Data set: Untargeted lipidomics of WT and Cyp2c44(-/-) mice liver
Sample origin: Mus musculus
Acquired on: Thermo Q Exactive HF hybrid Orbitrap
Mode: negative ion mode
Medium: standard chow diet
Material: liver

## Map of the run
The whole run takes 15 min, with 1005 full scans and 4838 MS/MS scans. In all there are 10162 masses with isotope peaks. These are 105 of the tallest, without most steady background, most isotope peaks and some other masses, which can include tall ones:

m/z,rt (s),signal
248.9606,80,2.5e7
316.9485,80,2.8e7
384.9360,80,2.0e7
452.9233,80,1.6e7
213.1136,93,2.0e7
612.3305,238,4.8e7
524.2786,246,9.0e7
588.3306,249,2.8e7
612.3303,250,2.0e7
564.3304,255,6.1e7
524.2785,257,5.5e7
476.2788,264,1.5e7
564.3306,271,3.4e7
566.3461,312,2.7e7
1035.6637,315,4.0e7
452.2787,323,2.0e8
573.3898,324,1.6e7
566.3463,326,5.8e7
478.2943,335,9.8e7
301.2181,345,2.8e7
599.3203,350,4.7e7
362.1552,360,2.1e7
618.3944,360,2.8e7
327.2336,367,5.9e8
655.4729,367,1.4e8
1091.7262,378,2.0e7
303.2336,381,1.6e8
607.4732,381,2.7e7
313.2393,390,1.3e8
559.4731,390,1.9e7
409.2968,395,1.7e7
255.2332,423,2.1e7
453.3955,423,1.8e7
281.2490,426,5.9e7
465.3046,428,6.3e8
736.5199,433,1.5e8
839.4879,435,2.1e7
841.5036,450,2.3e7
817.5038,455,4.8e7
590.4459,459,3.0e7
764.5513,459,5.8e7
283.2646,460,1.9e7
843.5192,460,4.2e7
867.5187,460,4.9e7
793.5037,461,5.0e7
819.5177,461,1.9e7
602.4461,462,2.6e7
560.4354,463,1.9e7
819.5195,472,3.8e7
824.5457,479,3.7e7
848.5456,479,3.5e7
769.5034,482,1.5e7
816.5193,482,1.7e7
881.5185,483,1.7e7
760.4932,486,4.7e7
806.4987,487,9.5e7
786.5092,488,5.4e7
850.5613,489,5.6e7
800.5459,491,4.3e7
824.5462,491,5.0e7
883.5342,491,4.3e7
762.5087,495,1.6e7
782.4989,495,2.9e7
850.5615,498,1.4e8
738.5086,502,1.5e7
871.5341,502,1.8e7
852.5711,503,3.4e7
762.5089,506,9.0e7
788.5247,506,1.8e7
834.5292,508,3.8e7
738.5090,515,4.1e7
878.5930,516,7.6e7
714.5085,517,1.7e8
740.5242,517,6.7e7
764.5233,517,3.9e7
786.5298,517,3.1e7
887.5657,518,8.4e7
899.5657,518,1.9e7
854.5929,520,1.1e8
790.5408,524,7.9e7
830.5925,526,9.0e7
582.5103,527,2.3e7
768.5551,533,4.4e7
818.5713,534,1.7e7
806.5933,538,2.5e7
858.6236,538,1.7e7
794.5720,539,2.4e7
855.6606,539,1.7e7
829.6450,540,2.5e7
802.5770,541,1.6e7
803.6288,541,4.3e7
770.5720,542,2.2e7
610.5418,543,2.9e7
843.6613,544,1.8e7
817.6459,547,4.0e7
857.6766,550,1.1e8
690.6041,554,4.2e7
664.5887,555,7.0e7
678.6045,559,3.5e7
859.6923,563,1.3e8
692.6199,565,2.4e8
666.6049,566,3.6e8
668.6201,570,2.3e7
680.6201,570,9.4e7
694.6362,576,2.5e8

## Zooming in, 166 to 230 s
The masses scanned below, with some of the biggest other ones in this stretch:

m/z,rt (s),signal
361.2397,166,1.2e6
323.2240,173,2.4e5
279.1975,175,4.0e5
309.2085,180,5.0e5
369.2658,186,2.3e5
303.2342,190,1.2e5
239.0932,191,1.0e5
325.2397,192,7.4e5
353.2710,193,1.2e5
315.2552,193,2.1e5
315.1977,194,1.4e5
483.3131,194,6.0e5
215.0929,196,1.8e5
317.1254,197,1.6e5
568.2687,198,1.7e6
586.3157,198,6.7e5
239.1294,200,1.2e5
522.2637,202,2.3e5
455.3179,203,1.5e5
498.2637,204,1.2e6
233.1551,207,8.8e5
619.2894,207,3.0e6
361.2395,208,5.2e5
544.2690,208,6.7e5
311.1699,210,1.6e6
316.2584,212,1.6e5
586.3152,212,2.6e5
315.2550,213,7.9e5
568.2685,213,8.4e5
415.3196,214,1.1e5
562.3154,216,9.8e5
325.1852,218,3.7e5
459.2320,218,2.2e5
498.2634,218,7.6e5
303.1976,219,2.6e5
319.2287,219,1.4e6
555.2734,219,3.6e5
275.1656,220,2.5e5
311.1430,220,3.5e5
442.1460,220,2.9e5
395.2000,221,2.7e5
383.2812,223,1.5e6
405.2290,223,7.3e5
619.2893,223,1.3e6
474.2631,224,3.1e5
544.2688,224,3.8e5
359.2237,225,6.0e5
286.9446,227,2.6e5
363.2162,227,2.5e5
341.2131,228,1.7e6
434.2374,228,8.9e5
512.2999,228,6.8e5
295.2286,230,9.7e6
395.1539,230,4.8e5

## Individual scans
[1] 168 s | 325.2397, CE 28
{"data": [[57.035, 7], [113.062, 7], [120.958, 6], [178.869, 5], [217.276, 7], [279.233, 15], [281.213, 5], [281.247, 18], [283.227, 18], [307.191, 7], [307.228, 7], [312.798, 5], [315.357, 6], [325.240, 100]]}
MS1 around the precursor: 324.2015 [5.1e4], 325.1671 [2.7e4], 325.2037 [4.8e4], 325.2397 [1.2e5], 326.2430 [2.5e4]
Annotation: The ion is C19H33O4-. The spectrum may be mixed.

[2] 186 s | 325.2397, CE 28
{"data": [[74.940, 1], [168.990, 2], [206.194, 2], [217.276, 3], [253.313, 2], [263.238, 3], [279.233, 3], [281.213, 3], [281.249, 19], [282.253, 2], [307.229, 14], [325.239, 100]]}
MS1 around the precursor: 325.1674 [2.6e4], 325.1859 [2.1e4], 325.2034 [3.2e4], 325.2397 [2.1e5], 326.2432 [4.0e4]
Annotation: The ion is C19H33O4-. Estimated probability 0.99.
Annotated peaks: m/z 263.238 C18H31O- loss of CH2O3; m/z 279.233 C18H31O2- loss of CH2O2; m/z 281.213 C17H29O3- loss of C2H4O; m/z 281.249 C18H33O2- loss of CO2; m/z 307.229 C19H31O3- loss of H2O; m/z 325.239 precursor

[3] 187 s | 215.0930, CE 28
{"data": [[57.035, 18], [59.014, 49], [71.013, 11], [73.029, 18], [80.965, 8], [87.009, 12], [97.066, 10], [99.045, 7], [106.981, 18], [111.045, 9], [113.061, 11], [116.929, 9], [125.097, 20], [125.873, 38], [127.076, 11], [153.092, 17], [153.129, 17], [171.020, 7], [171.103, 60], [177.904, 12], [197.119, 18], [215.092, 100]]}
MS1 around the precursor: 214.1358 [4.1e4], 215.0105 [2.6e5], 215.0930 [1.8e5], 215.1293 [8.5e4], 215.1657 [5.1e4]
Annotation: The ion is C10H15O5-. Estimated probability 1.00.
Annotated peaks: m/z 57.035 C3H5O-; m/z 59.014 C2H3O2-; m/z 71.013 C3H3O2-; m/z 73.029 C3H5O2-; m/z 87.009 C3H3O3-; m/z 97.066 C6H9O-; m/z 99.045 C5H7O2-; m/z 111.045 C6H7O2-; m/z 113.061 C6H9O2-; m/z 125.097 C8H13O- loss of C2H2O4; m/z 127.076 C7H11O2- loss of C3H4O3; m/z 153.092 C9H13O2- loss of CH2O3; m/z 171.103 C9H15O3- loss of CO2; m/z 215.092 precursor

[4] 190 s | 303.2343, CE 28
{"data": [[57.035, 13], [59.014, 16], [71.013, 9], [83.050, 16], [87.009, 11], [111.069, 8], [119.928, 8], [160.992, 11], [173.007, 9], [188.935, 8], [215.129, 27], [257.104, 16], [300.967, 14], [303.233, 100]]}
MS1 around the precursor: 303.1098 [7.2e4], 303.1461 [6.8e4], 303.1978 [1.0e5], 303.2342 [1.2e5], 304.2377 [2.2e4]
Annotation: The ion is C20H31O2-. This scan alone may not settle the call. The spectrum may be mixed.

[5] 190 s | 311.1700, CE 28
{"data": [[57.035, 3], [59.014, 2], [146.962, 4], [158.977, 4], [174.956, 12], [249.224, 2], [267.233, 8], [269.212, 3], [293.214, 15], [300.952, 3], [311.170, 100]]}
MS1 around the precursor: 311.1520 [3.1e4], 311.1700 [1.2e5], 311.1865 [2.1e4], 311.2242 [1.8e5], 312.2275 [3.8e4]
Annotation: Fragments with one fitting formula: 59.014 C2H3O2-, 57.035 C3H5O-. The spectrum may be mixed.

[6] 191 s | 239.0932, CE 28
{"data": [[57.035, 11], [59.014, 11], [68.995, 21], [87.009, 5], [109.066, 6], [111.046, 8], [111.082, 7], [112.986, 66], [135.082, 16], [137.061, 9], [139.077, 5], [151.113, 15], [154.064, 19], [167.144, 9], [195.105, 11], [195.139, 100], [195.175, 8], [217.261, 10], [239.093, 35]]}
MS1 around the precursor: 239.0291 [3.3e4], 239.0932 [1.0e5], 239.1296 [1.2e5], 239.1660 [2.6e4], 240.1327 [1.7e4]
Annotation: C12H15O5-; most likely C12H16O5 as [M-H]-. No structure assigned. Much of the strong signal is not assigned to this ion. The spectrum may be mixed.

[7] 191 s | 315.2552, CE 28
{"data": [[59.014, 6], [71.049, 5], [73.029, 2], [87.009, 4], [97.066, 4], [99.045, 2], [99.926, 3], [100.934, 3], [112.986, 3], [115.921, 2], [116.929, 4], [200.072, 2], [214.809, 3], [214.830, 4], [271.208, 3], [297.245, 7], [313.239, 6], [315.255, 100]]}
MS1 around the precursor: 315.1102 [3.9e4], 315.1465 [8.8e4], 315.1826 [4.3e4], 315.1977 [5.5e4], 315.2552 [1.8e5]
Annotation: C18H35O4-; most likely C18H36O4 as [M-H]-. No structure assigned. The spectrum may be mixed.

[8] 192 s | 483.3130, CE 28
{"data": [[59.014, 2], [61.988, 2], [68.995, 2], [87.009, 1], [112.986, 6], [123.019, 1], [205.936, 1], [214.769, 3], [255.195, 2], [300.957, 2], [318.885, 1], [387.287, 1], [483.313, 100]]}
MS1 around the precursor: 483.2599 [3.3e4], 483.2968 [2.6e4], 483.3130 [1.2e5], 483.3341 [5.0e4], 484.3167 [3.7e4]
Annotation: The ion is C30H43O5-. This scan alone may not settle the call. The spectrum may be mixed.

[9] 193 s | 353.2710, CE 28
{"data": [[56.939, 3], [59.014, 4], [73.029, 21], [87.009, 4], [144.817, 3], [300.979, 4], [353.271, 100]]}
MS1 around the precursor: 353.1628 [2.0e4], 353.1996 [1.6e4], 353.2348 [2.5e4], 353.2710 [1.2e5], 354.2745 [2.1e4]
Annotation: Best ion formula, uncertain: C21H37O4-. Estimated probability 0.70.
Annotated peaks: m/z 59.014 C2H3O2-; m/z 73.029 C3H5O2-; m/z 87.009 C3H3O3-; m/z 353.271 precursor

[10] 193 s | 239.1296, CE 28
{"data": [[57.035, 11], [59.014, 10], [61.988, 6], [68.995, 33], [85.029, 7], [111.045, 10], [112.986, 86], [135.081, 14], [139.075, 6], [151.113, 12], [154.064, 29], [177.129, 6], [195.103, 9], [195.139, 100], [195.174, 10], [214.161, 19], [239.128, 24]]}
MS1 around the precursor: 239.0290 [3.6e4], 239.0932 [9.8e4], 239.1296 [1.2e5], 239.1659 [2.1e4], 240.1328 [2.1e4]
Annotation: Best ion formula, uncertain: C13H19O4-. Estimated probability 0.75. The spectrum may be mixed.
Annotated peaks: m/z 57.035 C3H5O-; m/z 59.014 C2H3O2-; m/z 85.029 C4H5O2-; m/z 111.045 C6H7O2-; m/z 135.081 C9H11O-; m/z 151.113 C10H15O- loss of C3H4O3; m/z 154.064 C8H10O3-•; m/z 177.129 C12H17O- loss of CH2O3; m/z 195.103 C11H15O3- loss of C2H4O; m/z 195.139 C12H19O2- loss of CO2; m/z 239.128 precursor

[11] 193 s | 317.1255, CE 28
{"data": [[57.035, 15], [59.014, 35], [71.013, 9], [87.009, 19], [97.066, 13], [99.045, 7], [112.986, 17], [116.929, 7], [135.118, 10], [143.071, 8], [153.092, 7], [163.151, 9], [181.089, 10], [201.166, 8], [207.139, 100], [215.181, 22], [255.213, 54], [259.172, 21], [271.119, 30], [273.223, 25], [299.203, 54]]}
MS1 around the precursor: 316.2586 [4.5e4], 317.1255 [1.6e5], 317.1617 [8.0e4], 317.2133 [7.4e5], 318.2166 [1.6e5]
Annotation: Fragments with one fitting formula: 143.071 C7H11O3-, 99.045 C5H7O2-, 97.066 C6H9O-, 87.009 C3H3O3-, 71.013 C3H3O2-, 59.014 C2H3O2-, 57.035 C3H5O-. The spectrum may be mixed.

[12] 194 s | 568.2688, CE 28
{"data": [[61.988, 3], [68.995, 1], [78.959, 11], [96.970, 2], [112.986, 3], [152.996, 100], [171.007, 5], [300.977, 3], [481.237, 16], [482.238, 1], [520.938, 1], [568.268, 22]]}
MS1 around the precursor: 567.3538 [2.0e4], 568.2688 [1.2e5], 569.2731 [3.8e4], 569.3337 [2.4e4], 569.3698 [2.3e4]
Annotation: A weak lead: LPS 22:6, C28H44NO9P, [M-H]-. Estimated probability 0.55.
Annotated peaks: m/z 78.959 O3P-; m/z 152.996 C3H6O5P-; m/z 171.007 C3H8O6P-; m/z 481.237 C25H38O7P- loss of C3H5NO2; m/z 568.268 precursor

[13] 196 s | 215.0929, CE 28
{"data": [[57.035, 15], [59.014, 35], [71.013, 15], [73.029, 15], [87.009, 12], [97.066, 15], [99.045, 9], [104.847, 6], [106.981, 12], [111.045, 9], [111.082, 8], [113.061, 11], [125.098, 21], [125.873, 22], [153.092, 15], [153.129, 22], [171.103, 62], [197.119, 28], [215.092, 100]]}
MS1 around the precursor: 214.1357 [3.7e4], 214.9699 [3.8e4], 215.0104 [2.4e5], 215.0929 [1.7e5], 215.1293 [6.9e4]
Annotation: The ion is C10H15O5-. Estimated probability 1.00.
Annotated peaks: m/z 57.035 C3H5O-; m/z 59.014 C2H3O2-; m/z 71.013 C3H3O2-; m/z 73.029 C3H5O2-; m/z 87.009 C3H3O3-; m/z 97.066 C6H9O-; m/z 99.045 C5H7O2-; m/z 111.045 C6H7O2-; m/z 111.082 C7H11O-; m/z 113.061 C6H9O2-; m/z 125.098 C8H13O- loss of C2H2O4; m/z 153.092 C9H13O2- loss of CH2O3; m/z 171.103 C9H15O3- loss of CO2; m/z 215.092 precursor

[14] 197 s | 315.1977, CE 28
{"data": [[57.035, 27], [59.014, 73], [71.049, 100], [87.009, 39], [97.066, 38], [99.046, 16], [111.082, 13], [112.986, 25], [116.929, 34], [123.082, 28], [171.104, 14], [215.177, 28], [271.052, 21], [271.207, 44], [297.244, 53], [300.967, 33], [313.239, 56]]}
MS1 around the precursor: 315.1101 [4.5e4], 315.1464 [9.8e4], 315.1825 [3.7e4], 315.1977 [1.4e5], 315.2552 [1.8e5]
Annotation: Best ion formula, uncertain: C20H27O3-. Estimated probability 0.65. The spectrum may be mixed.
Ranked candidates for C20H28O3 [M-H]-: CC1=CCCC2(C)OC2CCC(C)=CC2OC(=O)C(C)=C2CC1, p=0.10; Euniolide, C=C1C(=O)OC2CC(C)=CCCC(C)=CCCC3(C)OC3CC12, p=0.06; something else, p=0.84
Annotated peaks: m/z 57.035 C3H5O-; m/z 59.014 C2H3O2-; m/z 71.049 C4H7O-; m/z 87.009 C3H3O3-; m/z 97.066 C6H9O-; m/z 99.046 C5H7O2-; m/z 111.082 C7H11O-; m/z 123.082 C8H11O-; m/z 171.104 C9H15O3-; m/z 271.207 C19H27O- loss of CO2

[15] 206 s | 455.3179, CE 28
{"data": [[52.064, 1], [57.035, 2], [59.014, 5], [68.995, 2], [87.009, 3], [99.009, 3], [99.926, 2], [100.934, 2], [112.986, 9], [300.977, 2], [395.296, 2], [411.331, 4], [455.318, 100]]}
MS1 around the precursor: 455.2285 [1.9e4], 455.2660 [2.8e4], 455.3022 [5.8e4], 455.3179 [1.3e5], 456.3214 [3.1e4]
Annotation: Fragments with one fitting formula: 99.009 C4H3O3-, 87.009 C3H3O3-, 59.014 C2H3O2-, 57.035 C3H5O-. The spectrum may be mixed.

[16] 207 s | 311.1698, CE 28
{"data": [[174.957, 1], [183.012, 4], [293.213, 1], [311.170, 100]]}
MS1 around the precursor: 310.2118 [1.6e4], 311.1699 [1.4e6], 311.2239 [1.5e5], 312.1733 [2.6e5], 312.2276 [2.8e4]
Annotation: Best ion formula, uncertain: C17H27O3S-. Estimated probability 0.54.
Ranked candidates for C17H28O3S [M-H]-: 4-undecan-3-ylbenzenesulfonic acid, CCCCCCCCC(CC)c1ccc(S(=O)(=O)O)cc1, p=0.14; C11-LAS, CCCCCCC(CCCC)c1ccc(S(=O)(=O)O)cc1, p=0.03; something else, p=0.83
Annotated peaks: m/z 183.012 C8H7O3S-; m/z 311.170 precursor

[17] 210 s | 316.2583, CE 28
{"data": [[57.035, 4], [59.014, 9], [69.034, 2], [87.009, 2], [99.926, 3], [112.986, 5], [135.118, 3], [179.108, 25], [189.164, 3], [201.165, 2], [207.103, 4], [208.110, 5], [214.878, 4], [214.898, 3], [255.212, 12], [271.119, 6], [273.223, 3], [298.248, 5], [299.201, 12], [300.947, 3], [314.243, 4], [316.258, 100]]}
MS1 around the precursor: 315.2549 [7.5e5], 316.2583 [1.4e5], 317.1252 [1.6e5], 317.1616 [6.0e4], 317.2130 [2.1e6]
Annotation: Best ion formula, uncertain: C18H35O4-. What was isolated is the M+1 isotope of that ion.

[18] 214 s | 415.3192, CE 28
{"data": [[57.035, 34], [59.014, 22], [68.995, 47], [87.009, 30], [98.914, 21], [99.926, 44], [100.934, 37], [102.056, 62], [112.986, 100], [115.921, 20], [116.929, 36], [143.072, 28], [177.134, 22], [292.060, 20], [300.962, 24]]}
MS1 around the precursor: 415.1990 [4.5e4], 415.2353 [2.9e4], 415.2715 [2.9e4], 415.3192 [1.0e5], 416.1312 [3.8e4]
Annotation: Fragments with one fitting formula: 102.056 C4H8NO2-, 87.009 C3H3O3-, 59.014 C2H3O2-, 57.035 C3H5O-. The spectrum may be mixed.

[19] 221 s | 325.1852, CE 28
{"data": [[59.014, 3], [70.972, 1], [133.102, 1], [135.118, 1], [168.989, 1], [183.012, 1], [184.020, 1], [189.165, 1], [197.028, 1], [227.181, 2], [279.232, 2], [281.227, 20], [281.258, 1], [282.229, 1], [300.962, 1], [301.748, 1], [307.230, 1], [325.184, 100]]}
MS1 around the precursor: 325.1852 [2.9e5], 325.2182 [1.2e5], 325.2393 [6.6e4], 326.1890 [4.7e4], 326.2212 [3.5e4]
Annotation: Best ion formula, uncertain: C18H29O3S-. This spectrum alone may not be enough to confirm it.

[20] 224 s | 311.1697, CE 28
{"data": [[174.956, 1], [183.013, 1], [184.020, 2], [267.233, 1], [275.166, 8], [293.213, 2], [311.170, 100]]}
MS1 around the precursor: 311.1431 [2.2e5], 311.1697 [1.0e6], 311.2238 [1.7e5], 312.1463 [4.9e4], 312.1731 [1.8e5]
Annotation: Ranked ion formulas (unconfirmed): C17H27O3S-, score 0.41.

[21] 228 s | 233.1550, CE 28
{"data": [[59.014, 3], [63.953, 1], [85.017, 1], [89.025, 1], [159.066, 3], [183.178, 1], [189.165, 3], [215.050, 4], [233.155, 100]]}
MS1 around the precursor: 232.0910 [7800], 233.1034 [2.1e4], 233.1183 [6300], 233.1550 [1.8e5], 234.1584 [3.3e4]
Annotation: Best ion formula, uncertain: C15H21O2-.

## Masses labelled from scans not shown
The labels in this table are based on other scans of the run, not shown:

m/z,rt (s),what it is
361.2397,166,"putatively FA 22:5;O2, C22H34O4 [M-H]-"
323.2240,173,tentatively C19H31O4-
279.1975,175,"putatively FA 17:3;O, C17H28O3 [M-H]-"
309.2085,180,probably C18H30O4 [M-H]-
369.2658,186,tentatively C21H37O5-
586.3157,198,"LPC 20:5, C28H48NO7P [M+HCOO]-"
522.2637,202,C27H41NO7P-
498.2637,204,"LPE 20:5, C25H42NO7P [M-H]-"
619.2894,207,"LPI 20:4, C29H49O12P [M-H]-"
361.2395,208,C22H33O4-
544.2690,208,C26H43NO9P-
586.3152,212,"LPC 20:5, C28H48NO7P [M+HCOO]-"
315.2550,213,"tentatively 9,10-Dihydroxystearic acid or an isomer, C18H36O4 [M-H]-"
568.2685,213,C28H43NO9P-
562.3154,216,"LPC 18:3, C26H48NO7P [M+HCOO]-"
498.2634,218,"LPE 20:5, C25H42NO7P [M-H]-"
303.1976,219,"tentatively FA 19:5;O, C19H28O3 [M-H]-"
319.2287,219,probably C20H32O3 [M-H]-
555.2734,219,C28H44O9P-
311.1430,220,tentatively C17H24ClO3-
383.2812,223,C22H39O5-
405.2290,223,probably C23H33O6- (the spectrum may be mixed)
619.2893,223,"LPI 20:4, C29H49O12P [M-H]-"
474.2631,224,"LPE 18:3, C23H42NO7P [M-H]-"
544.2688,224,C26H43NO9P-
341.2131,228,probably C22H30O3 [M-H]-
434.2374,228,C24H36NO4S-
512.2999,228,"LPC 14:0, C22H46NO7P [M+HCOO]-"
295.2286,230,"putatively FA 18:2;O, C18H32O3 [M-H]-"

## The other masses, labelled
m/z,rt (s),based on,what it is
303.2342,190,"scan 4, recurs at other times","probably C20H31O2- (the spectrum may be mixed) (perhaps background, or a peak's tail)"
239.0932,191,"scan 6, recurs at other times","probably C12H16O5 [M-H]- (the spectrum may be mixed) (perhaps background, or a peak's tail)"
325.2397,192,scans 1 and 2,probably C19H33O4- (the spectrum may be mixed)
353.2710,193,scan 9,tentatively C21H37O4-
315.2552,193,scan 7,probably C18H36O4 [M-H]- (the spectrum may be mixed)
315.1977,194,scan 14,tentatively C20H27O3- (the spectrum may be mixed)
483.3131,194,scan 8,probably C30H43O5- (the spectrum may be mixed)
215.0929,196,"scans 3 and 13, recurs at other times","C10H15O5- (perhaps background, or a peak's tail)"
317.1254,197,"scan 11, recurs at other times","no label (perhaps background, or a peak's tail)"
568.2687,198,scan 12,"tentatively LPS 22:6, C28H44NO9P [M-H]-"
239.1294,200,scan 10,tentatively C13H19O4- (the spectrum may be mixed)
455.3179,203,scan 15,no label
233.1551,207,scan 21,tentatively C15H21O2-
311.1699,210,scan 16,tentatively C17H27O3S-
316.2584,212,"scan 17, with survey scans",probably an isotope peak of 315.2550
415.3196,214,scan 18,no label
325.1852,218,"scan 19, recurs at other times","tentatively C18H29O3S- (perhaps background, or a peak's tail)"
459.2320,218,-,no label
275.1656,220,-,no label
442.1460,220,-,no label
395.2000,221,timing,probably [M+Cl]- of the molecule that gives 405.2290 (C22H32O4)
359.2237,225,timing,probably [M-H]- of the molecule that gives 405.2290 (C22H32O4)
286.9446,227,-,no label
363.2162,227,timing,probably [M-H+HCOONa]- of the molecule that gives 295.2286 (putatively FA 18:2;O)
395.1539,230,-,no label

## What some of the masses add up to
- At 223 s, 3 masses probably come from one molecule, C22H32O4: 405.2290 [M+HCOO]-, 359.2237 [M-H]- and 395.2000 [M+Cl]-.
- At 230 s, 2 masses probably come from one molecule, putatively FA 18:2;O (C18H32O3): 295.2286 [M-H]- and 363.2162 [M-H+HCOONa]-.